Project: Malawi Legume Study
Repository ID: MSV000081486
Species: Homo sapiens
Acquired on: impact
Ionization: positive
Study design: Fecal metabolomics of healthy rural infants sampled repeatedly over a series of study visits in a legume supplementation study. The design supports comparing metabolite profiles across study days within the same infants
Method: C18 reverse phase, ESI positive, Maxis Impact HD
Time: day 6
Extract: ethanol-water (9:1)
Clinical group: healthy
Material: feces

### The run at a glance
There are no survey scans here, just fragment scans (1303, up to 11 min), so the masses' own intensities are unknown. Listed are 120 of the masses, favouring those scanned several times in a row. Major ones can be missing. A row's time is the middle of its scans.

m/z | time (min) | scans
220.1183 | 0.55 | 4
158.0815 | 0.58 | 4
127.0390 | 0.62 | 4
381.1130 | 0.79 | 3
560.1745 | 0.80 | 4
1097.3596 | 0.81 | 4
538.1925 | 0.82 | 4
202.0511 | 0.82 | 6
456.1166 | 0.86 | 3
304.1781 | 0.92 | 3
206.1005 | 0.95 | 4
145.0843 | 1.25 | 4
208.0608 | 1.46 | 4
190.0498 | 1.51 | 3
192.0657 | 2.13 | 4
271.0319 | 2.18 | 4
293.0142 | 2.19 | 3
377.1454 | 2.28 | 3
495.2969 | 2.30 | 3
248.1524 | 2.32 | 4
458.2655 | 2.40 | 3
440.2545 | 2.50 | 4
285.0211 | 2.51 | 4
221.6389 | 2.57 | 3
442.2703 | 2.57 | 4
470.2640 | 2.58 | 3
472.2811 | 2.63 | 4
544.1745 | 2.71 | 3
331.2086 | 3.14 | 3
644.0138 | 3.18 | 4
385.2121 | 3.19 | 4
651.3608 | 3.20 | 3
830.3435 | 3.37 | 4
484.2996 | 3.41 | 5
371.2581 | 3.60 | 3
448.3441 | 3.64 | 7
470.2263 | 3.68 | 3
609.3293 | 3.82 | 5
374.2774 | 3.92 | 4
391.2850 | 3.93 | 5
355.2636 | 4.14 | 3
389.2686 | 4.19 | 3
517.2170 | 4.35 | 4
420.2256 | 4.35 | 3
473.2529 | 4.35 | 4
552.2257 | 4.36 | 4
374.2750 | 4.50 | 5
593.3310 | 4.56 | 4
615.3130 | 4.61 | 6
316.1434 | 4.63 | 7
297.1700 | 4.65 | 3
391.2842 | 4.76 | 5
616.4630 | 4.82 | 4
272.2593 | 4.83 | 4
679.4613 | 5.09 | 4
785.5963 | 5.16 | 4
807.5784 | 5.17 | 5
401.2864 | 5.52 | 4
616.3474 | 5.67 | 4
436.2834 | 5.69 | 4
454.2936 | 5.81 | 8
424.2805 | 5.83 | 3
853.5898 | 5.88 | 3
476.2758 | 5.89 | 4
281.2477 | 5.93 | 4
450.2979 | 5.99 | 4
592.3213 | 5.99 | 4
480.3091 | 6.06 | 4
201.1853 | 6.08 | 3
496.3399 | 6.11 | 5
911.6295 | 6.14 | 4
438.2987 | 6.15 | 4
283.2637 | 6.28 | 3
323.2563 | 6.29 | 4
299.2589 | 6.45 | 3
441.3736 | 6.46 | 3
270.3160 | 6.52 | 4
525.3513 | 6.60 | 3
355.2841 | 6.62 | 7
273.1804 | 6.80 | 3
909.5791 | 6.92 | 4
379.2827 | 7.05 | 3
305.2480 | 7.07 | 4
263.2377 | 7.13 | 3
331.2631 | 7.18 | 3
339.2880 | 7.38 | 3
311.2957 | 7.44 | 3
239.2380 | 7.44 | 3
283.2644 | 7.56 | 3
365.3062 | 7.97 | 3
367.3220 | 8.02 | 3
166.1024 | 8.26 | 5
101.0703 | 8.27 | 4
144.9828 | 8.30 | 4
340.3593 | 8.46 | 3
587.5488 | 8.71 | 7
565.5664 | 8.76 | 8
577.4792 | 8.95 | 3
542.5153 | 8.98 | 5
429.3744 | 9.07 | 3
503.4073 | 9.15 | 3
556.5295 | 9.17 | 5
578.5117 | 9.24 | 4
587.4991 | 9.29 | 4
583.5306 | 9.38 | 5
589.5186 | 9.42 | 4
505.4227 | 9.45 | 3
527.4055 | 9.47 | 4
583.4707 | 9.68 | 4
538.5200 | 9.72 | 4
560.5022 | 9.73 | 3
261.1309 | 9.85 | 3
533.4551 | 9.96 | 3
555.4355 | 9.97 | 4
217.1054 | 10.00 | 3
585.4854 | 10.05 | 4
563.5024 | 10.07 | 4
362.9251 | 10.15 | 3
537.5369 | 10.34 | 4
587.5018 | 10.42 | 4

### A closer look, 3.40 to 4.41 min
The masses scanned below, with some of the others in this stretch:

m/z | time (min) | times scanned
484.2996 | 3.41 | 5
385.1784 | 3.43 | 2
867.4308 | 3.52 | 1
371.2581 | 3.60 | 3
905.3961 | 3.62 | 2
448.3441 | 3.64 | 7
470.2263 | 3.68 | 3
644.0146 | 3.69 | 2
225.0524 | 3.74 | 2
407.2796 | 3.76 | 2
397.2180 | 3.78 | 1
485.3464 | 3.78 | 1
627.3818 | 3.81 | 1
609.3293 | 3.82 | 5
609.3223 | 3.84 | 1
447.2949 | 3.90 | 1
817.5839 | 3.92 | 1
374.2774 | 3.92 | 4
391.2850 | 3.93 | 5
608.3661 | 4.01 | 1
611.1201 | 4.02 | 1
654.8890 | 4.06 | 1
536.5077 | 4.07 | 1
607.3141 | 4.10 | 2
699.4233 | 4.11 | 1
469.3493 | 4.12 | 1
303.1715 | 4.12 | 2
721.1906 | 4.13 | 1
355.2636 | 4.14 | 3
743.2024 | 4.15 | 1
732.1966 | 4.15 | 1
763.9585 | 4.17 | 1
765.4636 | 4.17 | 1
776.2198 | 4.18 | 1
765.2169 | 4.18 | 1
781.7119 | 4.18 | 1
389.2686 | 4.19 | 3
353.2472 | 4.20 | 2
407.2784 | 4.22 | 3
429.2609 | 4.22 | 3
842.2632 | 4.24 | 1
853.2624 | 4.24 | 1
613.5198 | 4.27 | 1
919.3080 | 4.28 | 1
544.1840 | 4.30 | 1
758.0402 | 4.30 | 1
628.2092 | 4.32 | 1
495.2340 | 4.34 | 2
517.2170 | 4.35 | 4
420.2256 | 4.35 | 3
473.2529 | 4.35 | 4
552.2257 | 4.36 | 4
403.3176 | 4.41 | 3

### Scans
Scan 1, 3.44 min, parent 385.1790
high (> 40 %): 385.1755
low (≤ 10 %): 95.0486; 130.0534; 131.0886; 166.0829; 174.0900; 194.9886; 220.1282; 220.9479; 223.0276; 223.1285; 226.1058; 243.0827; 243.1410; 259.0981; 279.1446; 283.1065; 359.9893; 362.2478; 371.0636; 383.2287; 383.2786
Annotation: Tentative composition C21H25N2O5+. This scan alone may not settle the call.

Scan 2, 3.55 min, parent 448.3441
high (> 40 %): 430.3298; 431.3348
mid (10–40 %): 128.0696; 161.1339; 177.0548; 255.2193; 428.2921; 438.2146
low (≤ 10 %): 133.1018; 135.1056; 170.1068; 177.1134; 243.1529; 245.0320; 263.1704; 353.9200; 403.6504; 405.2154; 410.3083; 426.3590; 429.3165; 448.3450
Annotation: Tentative composition C27H46NO4+.
Fragment ions: 128.0696: C6H10NO2+ | 133.1018: C10H13+ | 161.1339: C12H17+ | 177.0548: C10H9O3+ | 430.3298: C27H44NO3+ (H2O lost) | 448.3450: precursor

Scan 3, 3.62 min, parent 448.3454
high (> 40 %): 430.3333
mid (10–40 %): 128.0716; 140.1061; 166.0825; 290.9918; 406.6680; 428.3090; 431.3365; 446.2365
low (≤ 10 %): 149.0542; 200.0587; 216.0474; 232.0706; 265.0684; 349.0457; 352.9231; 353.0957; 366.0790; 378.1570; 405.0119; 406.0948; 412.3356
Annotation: Tentative composition C27H46NO4+. This scan alone may not settle the call.
Fragment ions: 128.0716: C6H10NO2+ | 140.1061: C8H14NO+ | 430.3333: C27H44NO3+ (H2O lost)

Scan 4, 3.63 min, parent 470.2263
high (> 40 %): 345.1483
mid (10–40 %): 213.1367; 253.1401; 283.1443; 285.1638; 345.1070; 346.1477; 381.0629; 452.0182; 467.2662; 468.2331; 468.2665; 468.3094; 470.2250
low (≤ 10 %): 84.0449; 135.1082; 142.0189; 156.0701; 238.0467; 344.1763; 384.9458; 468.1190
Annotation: Low-mass fragments fit 84.0449 C4H6NO+.

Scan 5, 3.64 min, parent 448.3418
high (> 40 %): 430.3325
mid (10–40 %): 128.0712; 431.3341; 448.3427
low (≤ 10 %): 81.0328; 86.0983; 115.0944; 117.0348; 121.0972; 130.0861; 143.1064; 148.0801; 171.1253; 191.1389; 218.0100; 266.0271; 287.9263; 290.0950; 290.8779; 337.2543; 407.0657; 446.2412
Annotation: Tentative composition C27H46NO4+.
Fragment ions: 81.0328: C5H5O+ | 117.0348: C8H5O+ | 128.0712: C6H10NO2+ | 130.0861: C6H12NO2+ | 143.1064: C8H15O2+ | 337.2543: C24H33O+ | 430.3325: C27H44NO3+ (H2O lost) | 448.3427: precursor

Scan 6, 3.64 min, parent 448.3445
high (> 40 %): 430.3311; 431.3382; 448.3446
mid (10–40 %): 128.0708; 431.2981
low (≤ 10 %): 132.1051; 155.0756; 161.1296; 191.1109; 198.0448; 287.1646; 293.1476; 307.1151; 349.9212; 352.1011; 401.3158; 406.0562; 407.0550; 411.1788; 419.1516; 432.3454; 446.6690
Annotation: Tentative composition C27H46NO4+.
Fragment ions: 128.0708: C6H10NO2+ | 430.3311: C27H44NO3+ (H2O lost) | 448.3446: precursor

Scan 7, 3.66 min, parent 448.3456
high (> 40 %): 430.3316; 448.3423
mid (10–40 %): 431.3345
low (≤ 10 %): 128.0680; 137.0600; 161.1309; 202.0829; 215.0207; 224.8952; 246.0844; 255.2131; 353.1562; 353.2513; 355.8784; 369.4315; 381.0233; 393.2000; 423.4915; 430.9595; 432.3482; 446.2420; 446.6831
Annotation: Composition C27H46NO4+; not identified further. This scan alone may not settle the call.
Fragment ions: 161.1309: C12H17+ | 255.2131: C19H27+ | 353.2513: C24H33O2+ | 430.3316: C27H44NO3+ (H2O lost) | 448.3423: precursor

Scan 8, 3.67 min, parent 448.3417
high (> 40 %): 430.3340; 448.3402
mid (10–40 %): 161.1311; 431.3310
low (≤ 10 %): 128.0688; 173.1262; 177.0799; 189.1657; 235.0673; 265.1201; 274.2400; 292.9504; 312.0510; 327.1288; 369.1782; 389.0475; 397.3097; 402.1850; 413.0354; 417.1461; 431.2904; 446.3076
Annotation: Tentative composition C27H46NO4+.
Fragment ions: 128.0688: C6H10NO2+ | 161.1311: C12H17+ | 189.1657: C14H21+ | 274.2400: C15H32NO3+ | 430.3340: C27H44NO3+ (H2O lost) | 448.3402: precursor

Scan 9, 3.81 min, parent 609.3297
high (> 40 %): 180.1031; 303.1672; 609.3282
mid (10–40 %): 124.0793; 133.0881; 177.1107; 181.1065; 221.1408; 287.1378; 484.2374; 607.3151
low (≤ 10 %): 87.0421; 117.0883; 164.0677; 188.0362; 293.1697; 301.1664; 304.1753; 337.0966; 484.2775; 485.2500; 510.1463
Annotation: Likely formula C33H44N4O7 ([M+H]+, ion C33H45N4O7+). Likely class: Tetrapyrroles and derivatives.
Fragment ions: 180.1031: C10H14NO2+ | 293.1697: C12H25N2O6+ | 304.1753: C14H26NO6+ | 337.0966: C17H13N4O4+ | 484.2374: C27H34NO7+ | 484.2775: C27H38N3O5+ | 485.2500: C28H37O7+ | 609.3282: precursor

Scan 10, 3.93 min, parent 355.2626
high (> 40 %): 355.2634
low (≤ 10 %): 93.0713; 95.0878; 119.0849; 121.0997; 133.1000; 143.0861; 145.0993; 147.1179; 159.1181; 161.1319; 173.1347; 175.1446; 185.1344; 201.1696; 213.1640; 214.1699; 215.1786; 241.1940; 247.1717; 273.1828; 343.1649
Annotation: Composition C24H35O2+; not identified further. May be an in-source fragment.
Fragment ions: 93.0713: C7H9+ | 119.0849: C9H11+ | 121.0997: C9H13+ | 133.1000: C10H13+ | 143.0861: C11H11+ | 145.0993: C11H13+ | 147.1179: C11H15+ | 159.1181: C12H15+ | 161.1319: C12H17+ | 185.1344: C14H17+ | 213.1640: C16H21+ | 215.1786: C16H23+ | 241.1940: C18H25+ | 247.1717: C16H23O2+ | 273.1828: C18H25O2+ (C6H10 lost) | 355.2634: precursor

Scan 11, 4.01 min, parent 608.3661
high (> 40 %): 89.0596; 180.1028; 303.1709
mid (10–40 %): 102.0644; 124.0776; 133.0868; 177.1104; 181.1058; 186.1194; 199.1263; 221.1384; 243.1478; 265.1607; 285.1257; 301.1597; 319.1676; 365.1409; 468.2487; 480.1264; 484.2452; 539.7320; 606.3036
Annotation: Low-mass fragments fit 102.0644 C3H8N3O+, 89.0596 C4H9O2+. Commonly read as 89.0596 (polyethylene glycol unit), though other structures fit.

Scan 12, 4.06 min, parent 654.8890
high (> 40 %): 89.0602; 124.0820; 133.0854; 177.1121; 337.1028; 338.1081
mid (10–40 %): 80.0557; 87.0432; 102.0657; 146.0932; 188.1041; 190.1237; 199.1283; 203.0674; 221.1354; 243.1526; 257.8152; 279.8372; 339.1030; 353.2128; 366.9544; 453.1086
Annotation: Low-mass fragments fit 89.0602 C4H9O2+, 87.0432 C4H7O2+. Commonly read as 89.0602 (polyethylene glycol unit), though other structures fit.

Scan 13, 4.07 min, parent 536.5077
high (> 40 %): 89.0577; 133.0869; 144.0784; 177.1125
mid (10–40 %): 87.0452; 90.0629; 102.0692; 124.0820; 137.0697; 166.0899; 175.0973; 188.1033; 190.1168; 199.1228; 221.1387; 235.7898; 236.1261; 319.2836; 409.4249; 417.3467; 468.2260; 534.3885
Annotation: Low-mass fragments fit 89.0577 C4H9O2+, 87.0452 C4H7O2+. Commonly read as 89.0577 (polyethylene glycol unit), though other structures fit.

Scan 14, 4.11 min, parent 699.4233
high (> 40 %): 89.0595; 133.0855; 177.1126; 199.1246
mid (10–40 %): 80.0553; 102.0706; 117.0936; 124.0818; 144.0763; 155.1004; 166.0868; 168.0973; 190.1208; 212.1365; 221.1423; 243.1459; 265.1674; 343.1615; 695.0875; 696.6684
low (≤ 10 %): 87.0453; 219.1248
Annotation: Low-mass fragments fit 89.0595 C4H9O2+, 87.0453 C4H7O2+. Commonly read as 89.0595 (polyethylene glycol unit), though other structures fit.

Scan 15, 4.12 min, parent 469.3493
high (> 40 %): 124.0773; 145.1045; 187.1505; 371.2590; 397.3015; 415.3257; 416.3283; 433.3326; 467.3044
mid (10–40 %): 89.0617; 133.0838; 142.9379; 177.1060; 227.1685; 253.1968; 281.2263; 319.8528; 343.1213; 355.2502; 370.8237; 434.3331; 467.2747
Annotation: Tentative composition C27H49O6+. This scan alone may not settle the call.

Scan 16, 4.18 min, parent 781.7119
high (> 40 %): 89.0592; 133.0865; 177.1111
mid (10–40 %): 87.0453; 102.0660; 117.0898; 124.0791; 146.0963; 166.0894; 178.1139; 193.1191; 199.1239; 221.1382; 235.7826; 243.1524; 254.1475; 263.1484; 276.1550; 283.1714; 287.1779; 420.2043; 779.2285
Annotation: Low-mass fragments fit 89.0592 C4H9O2+, 87.0453 C4H7O2+. Commonly read as 89.0592 (polyethylene glycol unit), though other structures fit.

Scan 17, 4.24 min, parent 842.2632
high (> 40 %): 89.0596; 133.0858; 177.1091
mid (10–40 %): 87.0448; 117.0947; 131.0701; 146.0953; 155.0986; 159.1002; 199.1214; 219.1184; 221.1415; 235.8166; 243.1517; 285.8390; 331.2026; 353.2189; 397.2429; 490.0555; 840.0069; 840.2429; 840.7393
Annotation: Low-mass fragments fit 89.0596 C4H9O2+, 87.0448 C4H7O2+. Commonly read as 89.0596 (polyethylene glycol unit), though other structures fit.

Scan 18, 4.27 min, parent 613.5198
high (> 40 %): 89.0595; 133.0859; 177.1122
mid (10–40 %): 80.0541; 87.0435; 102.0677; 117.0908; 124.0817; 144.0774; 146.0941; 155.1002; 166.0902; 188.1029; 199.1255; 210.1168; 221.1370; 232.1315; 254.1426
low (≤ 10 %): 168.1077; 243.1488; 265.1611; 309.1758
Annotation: Low-mass fragments fit 89.0595 C4H9O2+, 87.0435 C4H7O2+. Commonly read as 89.0595 (polyethylene glycol unit), though other structures fit.

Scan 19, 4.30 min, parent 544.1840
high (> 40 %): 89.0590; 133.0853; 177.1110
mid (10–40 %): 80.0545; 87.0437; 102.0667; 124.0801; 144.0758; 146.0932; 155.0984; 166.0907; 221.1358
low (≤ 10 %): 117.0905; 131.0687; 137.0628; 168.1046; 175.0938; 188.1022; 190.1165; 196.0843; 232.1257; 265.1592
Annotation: Low-mass fragments fit 89.0590 C4H9O2+, 87.0437 C4H7O2+. Commonly read as 89.0590 (polyethylene glycol unit), though other structures fit.

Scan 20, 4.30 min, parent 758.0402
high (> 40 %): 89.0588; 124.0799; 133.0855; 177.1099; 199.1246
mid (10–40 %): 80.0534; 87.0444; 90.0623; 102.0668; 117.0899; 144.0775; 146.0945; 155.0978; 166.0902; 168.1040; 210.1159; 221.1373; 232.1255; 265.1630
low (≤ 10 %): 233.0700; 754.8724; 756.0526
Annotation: Low-mass fragments fit 89.0588 C4H9O2+, 87.0444 C4H7O2+. Commonly read as 89.0588 (polyethylene glycol unit), though other structures fit.

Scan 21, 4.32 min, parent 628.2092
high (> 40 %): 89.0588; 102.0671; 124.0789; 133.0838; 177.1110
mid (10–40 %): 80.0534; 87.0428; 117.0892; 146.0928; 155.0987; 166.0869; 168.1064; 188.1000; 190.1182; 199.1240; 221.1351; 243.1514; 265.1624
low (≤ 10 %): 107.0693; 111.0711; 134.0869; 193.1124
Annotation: Low-mass fragments fit 107.0693 C4H11O3+, 89.0588 C4H9O2+, 87.0428 C4H7O2+. Commonly read as 89.0588 (polyethylene glycol unit), though other structures fit.

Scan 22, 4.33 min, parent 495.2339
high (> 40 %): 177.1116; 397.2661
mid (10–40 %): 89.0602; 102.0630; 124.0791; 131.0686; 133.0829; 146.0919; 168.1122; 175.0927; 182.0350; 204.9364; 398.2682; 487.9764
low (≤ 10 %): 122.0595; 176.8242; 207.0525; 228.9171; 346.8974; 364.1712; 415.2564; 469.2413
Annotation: Tentative composition C24H40NaO7S+. This scan alone may not settle the call. Much of the strong signal is not assigned to this ion.

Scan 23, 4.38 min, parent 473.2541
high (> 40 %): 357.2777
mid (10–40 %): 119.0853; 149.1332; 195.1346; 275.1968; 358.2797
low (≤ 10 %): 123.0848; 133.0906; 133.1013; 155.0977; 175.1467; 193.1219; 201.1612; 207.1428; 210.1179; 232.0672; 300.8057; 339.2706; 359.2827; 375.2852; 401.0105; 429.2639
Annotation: Ursodeoxycholic acid 3-sulfate, CC(CCC(=O)O)C1CCC2C3C(O)CC4CC(OS(=O)(=O)O)CCC4(C)C3CCC12C or a close isomer (C24H40O7S, [M+H]+).
Fragment ions: 119.0853: C9H11+ | 133.1013: C10H13+ | 149.1332: C11H17+ | 175.1467: C13H19+ | 193.1219: C12H17O2+ | 201.1612: C15H21+ | 339.2706: C21H39OS+ | 357.2777: C21H41O2S+ | 375.2852: C24H39O3+ (H2O4S lost)
Candidates for C24H40O7S [M+H]+, with the chance of each: Ursodeoxycholic acid 3-sulfate, CC(CCC(=O)O)C1CCC2C3C(O)CC4CC(OS(=O)(=O)O)CCC4(C)C3CCC12C (18%) | Chenodeoxycholic acid sulfate, CC(CCC(=O)O)C1CCC2C3C(OS(=O)(=O)O)CC4CC(O)CCC4(C)C3CCC12C (8%) | deoxycholic acid 12-sulfate, CC(CCC(=O)O)C1CCC2C3CCC4CC(O)CCC4(C)C3CC(OS(=O)(=O)O)C12C (4%) | none of these (70%)

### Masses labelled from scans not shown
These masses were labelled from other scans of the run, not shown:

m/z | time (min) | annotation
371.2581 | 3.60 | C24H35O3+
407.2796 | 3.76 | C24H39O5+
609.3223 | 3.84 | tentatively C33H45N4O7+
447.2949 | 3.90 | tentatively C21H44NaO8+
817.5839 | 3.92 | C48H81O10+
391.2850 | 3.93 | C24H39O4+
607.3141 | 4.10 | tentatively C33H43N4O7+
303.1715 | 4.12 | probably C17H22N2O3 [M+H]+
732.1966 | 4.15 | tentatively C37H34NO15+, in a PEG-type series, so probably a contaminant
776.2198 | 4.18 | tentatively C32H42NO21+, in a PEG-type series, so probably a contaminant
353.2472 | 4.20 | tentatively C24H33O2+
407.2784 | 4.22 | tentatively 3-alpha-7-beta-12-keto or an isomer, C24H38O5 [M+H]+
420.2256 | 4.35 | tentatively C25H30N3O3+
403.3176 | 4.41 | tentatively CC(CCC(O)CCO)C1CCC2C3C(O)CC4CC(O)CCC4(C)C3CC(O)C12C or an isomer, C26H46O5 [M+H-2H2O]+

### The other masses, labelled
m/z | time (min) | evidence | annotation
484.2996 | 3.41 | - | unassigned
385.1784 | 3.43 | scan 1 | tentatively C21H25N2O5+
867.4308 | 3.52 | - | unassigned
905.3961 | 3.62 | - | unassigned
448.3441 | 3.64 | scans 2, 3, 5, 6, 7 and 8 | tentatively C27H46NO4+
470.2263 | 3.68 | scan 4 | unassigned
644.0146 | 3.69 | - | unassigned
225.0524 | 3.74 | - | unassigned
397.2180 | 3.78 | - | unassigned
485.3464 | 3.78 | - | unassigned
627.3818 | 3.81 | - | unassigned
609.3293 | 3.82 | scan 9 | probably C33H44N4O7 [M+H]+
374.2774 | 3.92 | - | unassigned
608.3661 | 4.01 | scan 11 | unassigned
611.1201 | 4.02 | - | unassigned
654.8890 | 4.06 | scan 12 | unassigned
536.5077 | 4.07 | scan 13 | unassigned
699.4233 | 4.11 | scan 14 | unassigned
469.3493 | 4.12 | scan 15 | tentatively C27H49O6+
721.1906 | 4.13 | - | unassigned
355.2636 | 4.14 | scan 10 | C24H35O2+
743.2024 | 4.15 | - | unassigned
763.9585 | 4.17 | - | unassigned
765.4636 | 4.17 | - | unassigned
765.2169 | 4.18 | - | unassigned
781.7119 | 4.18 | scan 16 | unassigned
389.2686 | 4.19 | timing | probably [M+H-H2O]+ of the molecule that gives 407.2784 (tentatively 3-alpha-7-beta-12-keto or an isomer)
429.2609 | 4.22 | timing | probably [M+Na]+ of the molecule that gives 407.2784 (tentatively 3-alpha-7-beta-12-keto or an isomer)
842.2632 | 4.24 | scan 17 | unassigned
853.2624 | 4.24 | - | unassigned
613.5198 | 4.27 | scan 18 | unassigned
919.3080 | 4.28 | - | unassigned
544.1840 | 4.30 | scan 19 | unassigned
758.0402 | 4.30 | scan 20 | unassigned
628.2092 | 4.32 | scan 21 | unassigned
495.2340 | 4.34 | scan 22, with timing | probably [M+Na]+ of the molecule that gives 473.2529 (Ursodeoxycholic acid 3-sulfate or an isomer)
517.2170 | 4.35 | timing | probably [M+2Na-H]+ of the molecule that gives 473.2529 (Ursodeoxycholic acid 3-sulfate or an isomer)
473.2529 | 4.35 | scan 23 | Ursodeoxycholic acid 3-sulfate or an isomer, C24H40O7S [M+H]+
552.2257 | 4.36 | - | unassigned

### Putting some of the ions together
- At 4.22 min, 3 masses probably come from one molecule, tentatively 3-alpha-7-beta-12-keto or an isomer (C24H38O5): 407.2784 [M+H]+, 429.2609 [M+Na]+ and 389.2686 [M+H-H2O]+.
- At 4.35 min, 3 masses probably come from one molecule, Ursodeoxycholic acid 3-sulfate or an isomer (C24H40O7S): 473.2529 [M+H]+, 495.2340 [M+Na]+ and 517.2170 [M+2Na-H]+.